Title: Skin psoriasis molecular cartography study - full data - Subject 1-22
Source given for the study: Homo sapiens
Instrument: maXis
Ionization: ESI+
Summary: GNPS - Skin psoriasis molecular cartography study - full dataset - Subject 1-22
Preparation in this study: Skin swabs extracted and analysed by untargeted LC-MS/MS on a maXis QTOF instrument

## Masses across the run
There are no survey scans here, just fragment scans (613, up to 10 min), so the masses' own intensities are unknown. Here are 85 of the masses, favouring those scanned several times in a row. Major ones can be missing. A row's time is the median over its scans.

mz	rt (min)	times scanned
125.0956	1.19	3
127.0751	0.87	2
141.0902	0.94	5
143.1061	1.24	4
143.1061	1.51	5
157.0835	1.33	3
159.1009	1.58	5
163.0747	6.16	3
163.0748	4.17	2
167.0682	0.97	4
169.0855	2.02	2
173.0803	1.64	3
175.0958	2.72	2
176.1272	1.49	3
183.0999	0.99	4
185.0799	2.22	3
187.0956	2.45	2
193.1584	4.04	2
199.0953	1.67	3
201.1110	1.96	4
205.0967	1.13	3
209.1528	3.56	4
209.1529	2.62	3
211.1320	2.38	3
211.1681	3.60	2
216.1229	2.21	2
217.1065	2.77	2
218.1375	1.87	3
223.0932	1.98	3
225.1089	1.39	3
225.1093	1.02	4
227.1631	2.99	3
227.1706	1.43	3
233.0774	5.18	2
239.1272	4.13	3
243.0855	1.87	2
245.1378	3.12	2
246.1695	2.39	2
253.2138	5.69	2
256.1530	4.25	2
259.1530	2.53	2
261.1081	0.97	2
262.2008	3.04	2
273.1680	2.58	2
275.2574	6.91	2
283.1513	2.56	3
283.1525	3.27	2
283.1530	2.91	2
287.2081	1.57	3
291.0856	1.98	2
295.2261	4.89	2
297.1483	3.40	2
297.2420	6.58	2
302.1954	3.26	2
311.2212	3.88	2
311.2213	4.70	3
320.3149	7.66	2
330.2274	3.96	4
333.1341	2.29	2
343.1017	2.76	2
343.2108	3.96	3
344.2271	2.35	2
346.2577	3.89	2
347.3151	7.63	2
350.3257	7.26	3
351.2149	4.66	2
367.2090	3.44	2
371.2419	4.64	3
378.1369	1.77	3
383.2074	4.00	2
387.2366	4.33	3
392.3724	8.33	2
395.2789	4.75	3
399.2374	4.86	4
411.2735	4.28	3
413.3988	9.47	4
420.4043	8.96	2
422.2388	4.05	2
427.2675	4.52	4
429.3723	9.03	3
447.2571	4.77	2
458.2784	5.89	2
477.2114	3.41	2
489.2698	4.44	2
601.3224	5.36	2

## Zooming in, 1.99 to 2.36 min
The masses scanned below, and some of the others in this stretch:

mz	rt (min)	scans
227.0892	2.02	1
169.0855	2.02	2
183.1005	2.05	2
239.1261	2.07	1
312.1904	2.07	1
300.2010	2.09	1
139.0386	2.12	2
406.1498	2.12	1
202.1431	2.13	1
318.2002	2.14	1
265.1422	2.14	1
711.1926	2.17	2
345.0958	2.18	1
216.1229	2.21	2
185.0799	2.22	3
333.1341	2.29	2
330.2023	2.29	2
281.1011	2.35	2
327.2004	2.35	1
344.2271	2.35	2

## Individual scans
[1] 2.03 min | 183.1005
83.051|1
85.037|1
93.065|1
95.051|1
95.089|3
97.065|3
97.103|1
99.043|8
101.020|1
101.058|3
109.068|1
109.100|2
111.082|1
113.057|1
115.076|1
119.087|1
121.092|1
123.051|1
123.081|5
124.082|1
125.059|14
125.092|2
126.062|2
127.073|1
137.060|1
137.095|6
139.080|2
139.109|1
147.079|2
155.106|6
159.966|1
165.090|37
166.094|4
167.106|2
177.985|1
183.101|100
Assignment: The ion is C10H15O3+.
Peak formulas, by exact mass: m/z 97.065 C6H9O+ (C4H6O2 lost); m/z 99.043 C5H7O2+ (C5H8O lost); m/z 109.100 C8H13+ (C2H2O3 lost); m/z 123.081 C8H11O+ (C2H4O2 lost); m/z 125.059 C7H9O2+ (C3H6O lost); m/z 137.095 C9H13O+ (CH2O2 lost); m/z 147.079 C10H11O+ (2 H2O lost); m/z 155.106 C9H15O2+ (CO lost); m/z 165.090 C10H13O2+ (H2O lost); m/z 183.101 precursor

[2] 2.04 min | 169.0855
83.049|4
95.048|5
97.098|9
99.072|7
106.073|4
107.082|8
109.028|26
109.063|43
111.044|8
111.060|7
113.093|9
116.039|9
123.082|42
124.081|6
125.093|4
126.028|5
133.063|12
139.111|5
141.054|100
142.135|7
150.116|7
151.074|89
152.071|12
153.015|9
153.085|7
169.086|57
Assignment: C9H13O3+; most likely C9H12O3 as [M+H]+. No structure assigned.
Peak formulas, by exact mass: m/z 83.049 C5H7O+ (C4H6O2 lost); m/z 95.048 C6H7O+ (C3H6O2 lost); m/z 109.028 C6H5O2+ (C3H8O lost); m/z 111.044 C6H7O2+ (C3H6O lost); m/z 133.063 C9H9O+ (2 H2O lost); m/z 141.054 C7H9O3+ (C2H4 lost); m/z 151.074 C9H11O2+ (H2O lost); m/z 169.086 precursor

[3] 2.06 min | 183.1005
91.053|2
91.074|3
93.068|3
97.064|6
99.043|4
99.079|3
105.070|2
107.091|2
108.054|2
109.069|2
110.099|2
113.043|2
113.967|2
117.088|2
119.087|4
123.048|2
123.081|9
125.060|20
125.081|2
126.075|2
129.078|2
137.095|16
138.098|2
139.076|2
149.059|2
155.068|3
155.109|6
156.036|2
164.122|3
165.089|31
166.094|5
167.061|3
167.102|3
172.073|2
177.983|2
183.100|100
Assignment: C10H15O3+; most likely C10H14O3 as [M+H]+. No structure assigned.
Peak formulas, by exact mass: m/z 91.053 C7H7+ (C3H8O3 lost); m/z 91.074 C4H11O2+ (C6H4O lost); m/z 97.064 C6H9O+ (C4H6O2 lost); m/z 99.043 C5H7O2+ (C5H8O lost); m/z 99.079 C6H11O+ (C4H4O2 lost); m/z 105.070 C8H9+ (C2H6O3 lost); m/z 123.081 C8H11O+ (C2H4O2 lost); m/z 125.060 C7H9O2+ (C3H6O lost); m/z 137.095 C9H13O+ (CH2O2 lost); m/z 139.076 C8H11O2+ (C2H4O lost); m/z 149.059 C9H9O2+; m/z 155.068 C8H11O3+ (C2H4 lost); m/z 165.089 C10H13O2+ (H2O lost); m/z 183.100 precursor

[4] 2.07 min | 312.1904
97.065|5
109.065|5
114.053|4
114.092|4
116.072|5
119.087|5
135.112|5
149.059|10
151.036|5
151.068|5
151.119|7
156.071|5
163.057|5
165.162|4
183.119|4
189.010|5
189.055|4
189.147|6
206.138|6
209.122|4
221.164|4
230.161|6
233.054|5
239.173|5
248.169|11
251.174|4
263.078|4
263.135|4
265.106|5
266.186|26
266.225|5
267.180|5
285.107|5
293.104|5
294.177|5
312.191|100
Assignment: Ion formula probably C15H26N3O4+. This scan alone may not settle the call.

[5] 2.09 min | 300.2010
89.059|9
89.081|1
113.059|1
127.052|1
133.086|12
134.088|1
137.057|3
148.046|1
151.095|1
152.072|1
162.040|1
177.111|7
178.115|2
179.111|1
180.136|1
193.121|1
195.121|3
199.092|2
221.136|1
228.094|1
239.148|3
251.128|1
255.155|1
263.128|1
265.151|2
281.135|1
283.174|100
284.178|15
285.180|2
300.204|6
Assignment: C12H26O7, seen as [M+NH4]+; assigned to Hexaethylene glycol, OCCOCCOCCOCCOCCOCCO.
Peak formulas, by exact mass: m/z 89.059 C4H9O2+ (piece *CCOCCO); m/z 133.086 C6H13O3+ (piece *CCOCCOCCO); m/z 283.174 C12H27O7+ (NH3 lost); m/z 300.204 precursor
Ranked candidates for C12H26O7 [M+NH4]+: Hexaethylene glycol, OCCOCCOCCOCCOCCOCCO 0.95; none of these 0.05

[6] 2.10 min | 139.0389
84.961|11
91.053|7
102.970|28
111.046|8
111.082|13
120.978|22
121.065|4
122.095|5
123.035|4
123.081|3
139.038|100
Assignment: C7H7O3+; most likely C7H6O3 as [M+H]+. No structure assigned.

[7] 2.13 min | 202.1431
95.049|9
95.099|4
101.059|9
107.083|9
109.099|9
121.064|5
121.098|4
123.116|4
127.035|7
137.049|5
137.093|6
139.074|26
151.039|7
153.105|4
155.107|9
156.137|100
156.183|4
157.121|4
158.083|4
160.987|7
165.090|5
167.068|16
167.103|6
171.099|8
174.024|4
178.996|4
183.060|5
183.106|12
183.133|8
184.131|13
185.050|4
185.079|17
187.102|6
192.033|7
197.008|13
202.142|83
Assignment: C10H20NO3+; most likely C10H19NO3 as [M+H]+. No structure assigned.
Peak formulas, by exact mass: m/z 95.049 C6H7O+; m/z 101.059 C5H9O2+ (C5H11NO lost); m/z 121.064 C8H9O+; m/z 123.116 C9H15+ (CH5NO3 lost); m/z 139.074 C8H11O2+; m/z 155.107 C9H15O2+ (CH5NO lost); m/z 156.137 C9H18NO+ (CH2O2 lost); m/z 157.121 C9H17O2+ (CH3NO lost); m/z 202.142 precursor

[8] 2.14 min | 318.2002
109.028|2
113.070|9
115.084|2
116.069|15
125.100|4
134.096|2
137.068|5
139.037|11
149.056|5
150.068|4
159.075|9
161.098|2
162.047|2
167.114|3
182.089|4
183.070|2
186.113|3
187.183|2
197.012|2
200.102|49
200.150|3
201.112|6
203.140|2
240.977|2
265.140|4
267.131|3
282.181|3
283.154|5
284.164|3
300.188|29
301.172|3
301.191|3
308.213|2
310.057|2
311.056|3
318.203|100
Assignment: Mass differences fit H2O to 300.188. Fragments with one fitting formula: 116.069 C5H10NO2+, 113.070 C5H9N2O+. No confident formula. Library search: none.

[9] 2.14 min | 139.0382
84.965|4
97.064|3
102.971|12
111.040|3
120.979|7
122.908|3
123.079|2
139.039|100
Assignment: The ion is C7H7O3+. This scan alone may not settle the call.

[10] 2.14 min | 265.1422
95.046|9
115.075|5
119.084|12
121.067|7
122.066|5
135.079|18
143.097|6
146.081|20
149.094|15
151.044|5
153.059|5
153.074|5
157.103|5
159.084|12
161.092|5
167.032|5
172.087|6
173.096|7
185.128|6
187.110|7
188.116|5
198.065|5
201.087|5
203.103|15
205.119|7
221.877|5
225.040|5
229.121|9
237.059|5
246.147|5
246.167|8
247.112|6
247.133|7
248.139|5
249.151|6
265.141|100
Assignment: Ion formula probably C15H21O4+.

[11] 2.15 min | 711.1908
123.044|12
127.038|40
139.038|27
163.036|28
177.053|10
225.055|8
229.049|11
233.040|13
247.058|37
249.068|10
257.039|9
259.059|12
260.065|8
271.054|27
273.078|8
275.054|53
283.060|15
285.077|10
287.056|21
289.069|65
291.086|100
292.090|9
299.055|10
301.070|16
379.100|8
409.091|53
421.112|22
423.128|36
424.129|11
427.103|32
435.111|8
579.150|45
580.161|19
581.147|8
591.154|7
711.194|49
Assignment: C35H35O16+; most likely C35H34O16 as [M+H]+. No structure assigned. Likely class: Flavonoids.
Peak formulas, by exact mass: m/z 123.044 C7H7O2+; m/z 127.038 C6H7O3+; m/z 139.038 C7H7O3+; m/z 177.053 C10H9O3+; m/z 225.055 C14H9O3+; m/z 229.049 C13H9O4+; m/z 247.058 C13H11O5+; m/z 259.059 C14H11O5+; m/z 275.054 C14H11O6+; m/z 283.060 C16H11O5+; m/z 285.077 C16H13O5+; m/z 289.069 C15H13O6+; m/z 291.086 C15H15O6+; m/z 299.055 C16H11O6+; m/z 301.070 C16H13O6+; m/z 379.100 C18H19O9+; m/z 409.091 C22H17O8+; m/z 421.112 C20H21O10+; m/z 423.128 C20H23O10+; m/z 427.103 C22H19O9+; m/z 435.111 C17H23O13+; m/z 579.150 C30H27O12+ (C5H8O4 lost); m/z 581.147 C26H29O15+ (C9H6O lost); m/z 711.194 precursor
Ranked candidates for C35H34O16 [M+H]+: Oc1cc(O)c2c(c1)OC(c1ccc(O)c(O)c1)C(OC1OCC(O)C(O)C1O)C2c1c(O)cc(O)c2c1OC(c1ccc(O)c(O)c1)C(O)C2 (in silico) 0.09; Oc1cc(O)c2c(c1)OC(c1ccc(O)c(O)c1)C(O)C2c1c(OC2OCC(O)C(O)C2O)cc(O)c2c1OC(c1ccc(O)c(O)c1)C(O)C2 0.07; none of these 0.84

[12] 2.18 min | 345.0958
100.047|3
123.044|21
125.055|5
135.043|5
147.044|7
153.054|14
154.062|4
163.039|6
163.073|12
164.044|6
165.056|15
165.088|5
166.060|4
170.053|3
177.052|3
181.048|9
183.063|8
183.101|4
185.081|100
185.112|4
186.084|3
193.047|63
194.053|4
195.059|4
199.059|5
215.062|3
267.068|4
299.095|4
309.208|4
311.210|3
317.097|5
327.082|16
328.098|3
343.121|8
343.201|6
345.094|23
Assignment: C18H17O7+; most likely C18H16O7 as [M+H]+. No structure assigned.

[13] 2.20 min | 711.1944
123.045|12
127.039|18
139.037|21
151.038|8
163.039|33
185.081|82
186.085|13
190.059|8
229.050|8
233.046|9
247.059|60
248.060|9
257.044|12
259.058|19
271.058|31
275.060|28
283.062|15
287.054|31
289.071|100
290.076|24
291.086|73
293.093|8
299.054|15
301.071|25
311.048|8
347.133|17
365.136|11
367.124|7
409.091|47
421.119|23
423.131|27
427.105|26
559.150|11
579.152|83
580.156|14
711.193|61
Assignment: C35H35O16+; most likely C35H34O16 as [M+H]+. No structure assigned. Likely class: Flavonoids. This scan alone may not settle the call.
Peak formulas, by exact mass: m/z 127.039 C6H7O3+; m/z 139.037 C7H7O3+; m/z 151.038 C8H7O3+; m/z 163.039 C9H7O3+; m/z 229.050 C13H9O4+; m/z 247.059 C13H11O5+; m/z 257.044 C14H9O5+; m/z 259.058 C14H11O5+; m/z 271.058 C15H11O5+; m/z 275.060 C7H15O11+; m/z 287.054 C15H11O6+; m/z 289.071 C15H13O6+; m/z 291.086 C15H15O6+; m/z 299.054 C16H11O6+; m/z 301.071 C16H13O6+; m/z 347.133 C15H23O9+; m/z 365.136 C22H21O5+; m/z 367.124 C14H23O11+; m/z 409.091 C22H17O8+; m/z 427.105 C15H23O14+; m/z 711.193 precursor
Ranked candidates for C35H34O16 [M+H]+: Oc1cc(O)c2c(c1)OC(c1ccc(O)c(O)c1)C(OC1OCC(O)C(O)C1O)C2c1c(O)cc(O)c2c1OC(c1ccc(O)c(O)c1)C(O)C2 (in silico) 0.07; Oc1cc(O)c2c(c1)OC(c1ccc(O)c(O)c1)C(O)C2c1c(OC2OCC(O)C(O)C2O)cc(O)c2c1OC(c1ccc(O)c(O)c1)C(O)C2 0.06; none of these 0.87

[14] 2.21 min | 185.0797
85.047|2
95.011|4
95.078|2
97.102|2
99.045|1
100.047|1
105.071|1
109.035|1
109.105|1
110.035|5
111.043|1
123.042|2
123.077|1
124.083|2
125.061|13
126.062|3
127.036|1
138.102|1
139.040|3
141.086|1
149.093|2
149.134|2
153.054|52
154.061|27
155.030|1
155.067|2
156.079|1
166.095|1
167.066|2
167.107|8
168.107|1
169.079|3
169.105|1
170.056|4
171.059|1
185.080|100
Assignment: C9H13O4+; most likely C9H12O4 as [M+H]+. No structure assigned. This scan alone may not settle the call.
Peak formulas, by exact mass: m/z 95.011 C5H3O2+ (C4H10O2 lost); m/z 110.035 C6H6O2+•; m/z 153.054 C8H9O3+ (CH4O lost); m/z 154.061 C8H10O3+•; m/z 185.080 precursor
Ranked candidates for C9H12O4 [M+H]+: 3,4,5-Trimethoxyphenol, COc1cc(O)cc(OC)c1OC 0.27; 2,4,5-trimethoxyphenol, COc1cc(OC)c(OC)cc1O 0.07; 2,3,5-trimethoxyphenol, COc1cc(O)c(OC)c(OC)c1 0.05; none of these 0.61

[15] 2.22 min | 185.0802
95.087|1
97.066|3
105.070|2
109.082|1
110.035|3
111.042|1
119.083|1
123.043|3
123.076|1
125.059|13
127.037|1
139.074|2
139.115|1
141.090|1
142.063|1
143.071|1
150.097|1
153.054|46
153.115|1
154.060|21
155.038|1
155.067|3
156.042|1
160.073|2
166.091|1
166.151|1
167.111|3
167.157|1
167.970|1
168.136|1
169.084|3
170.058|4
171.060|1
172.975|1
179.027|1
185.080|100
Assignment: [M+H]+ of C9H12O4; best candidate, uncertain: 3,4,5-Trimethoxyphenol, COc1cc(O)cc(OC)c1OC.
Peak formulas, by exact mass: m/z 123.043 C7H7O2+ (C2H6O2 lost); m/z 125.059 C7H9O2+ (C2H4O2 lost); m/z 153.054 C8H9O3+ (CH4O lost); m/z 185.080 precursor
Ranked candidates for C9H12O4 [M+H]+: 3,4,5-Trimethoxyphenol, COc1cc(O)cc(OC)c1OC 0.51; 2,3,5-trimethoxyphenol, COc1cc(O)c(OC)c(OC)c1 0.06; 2,4,5-trimethoxyphenol, COc1cc(OC)c(OC)cc1O 0.06; 2,4,6-Trimethoxyphenol, COc1cc(OC)c(O)c(OC)c1 0.05; none of these 0.32

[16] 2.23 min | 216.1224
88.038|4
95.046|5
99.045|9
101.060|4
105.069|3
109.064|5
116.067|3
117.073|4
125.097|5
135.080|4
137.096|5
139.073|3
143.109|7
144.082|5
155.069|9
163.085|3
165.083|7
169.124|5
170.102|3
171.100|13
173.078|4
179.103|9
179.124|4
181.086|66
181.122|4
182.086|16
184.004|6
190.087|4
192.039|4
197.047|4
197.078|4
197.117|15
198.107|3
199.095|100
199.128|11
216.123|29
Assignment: The ion is C10H18NO4+.
Peak formulas, by exact mass: m/z 88.038 C3H6NO2+ (C7H12O2 lost); m/z 101.060 C5H9O2+ (C5H9NO2 lost); m/z 109.064 C7H9O+ (C3H9NO3 lost); m/z 135.080 C9H11O+; m/z 137.096 C9H13O+ (CH5NO3 lost); m/z 155.069 C8H11O3+ (C2H7NO lost); m/z 171.100 C9H15O3+ (CH3NO lost); m/z 181.086 C10H13O3+ (H2O + NH3 lost); m/z 199.095 C10H15O4+ (NH3 lost); m/z 216.123 precursor

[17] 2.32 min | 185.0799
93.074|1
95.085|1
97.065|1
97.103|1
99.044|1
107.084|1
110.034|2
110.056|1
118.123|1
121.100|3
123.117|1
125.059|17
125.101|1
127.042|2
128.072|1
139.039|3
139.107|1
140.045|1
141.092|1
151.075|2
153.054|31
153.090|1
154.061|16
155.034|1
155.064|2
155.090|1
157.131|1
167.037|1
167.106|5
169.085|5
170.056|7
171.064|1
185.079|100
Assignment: [M+H]+ of C9H12O4. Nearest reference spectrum 3,4,5-Trimethoxyphenol, COc1cc(O)cc(OC)c1OC; the fit is partial, so an isomer is as likely.
Peak formulas, by exact mass: m/z 125.059 C7H9O2+ (C2H4O2 lost); m/z 139.039 C7H7O3+ (C2H6O lost); m/z 153.054 C8H9O3+ (CH4O lost); m/z 154.061 C8H10O3+•; m/z 155.034 C7H7O4+ (C2H6 lost); m/z 170.056 C8H10O4+•; m/z 185.079 precursor

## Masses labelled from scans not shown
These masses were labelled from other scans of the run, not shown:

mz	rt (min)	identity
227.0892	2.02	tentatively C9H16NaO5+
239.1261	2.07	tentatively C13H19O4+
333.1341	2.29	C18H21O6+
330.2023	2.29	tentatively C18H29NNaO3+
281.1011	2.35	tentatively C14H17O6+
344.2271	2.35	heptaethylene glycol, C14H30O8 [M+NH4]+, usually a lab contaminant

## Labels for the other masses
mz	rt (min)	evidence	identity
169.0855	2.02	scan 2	probably C9H12O3 [M+H]+
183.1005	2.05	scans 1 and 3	probably C10H14O3 [M+H]+
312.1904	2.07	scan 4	tentatively C15H26N3O4+
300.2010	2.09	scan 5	Hexaethylene glycol, C12H26O7 [M+NH4]+, usually a lab contaminant
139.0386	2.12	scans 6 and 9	probably C7H6O3 [M+H]+
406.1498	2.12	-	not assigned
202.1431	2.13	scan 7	probably C10H19NO3 [M+H]+
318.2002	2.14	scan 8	not assigned
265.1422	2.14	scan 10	tentatively C15H21O4+
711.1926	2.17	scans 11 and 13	probably C35H34O16 [M+H]+
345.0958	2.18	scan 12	probably C18H16O7 [M+H]+
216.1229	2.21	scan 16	C10H18NO4+
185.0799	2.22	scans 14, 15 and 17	tentatively 3,4,5-Trimethoxyphenol, C9H12O4 [M+H]+
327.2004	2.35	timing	probably [M+H]+ of the molecule that gives 344.2271 (heptaethylene glycol), usually a lab contaminant

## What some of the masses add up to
- At 2.35 min, 2 masses probably come from one molecule, heptaethylene glycol (C14H30O8), usually a lab contaminant: 344.2271 [M+NH4]+ and 327.2004 [M+H]+.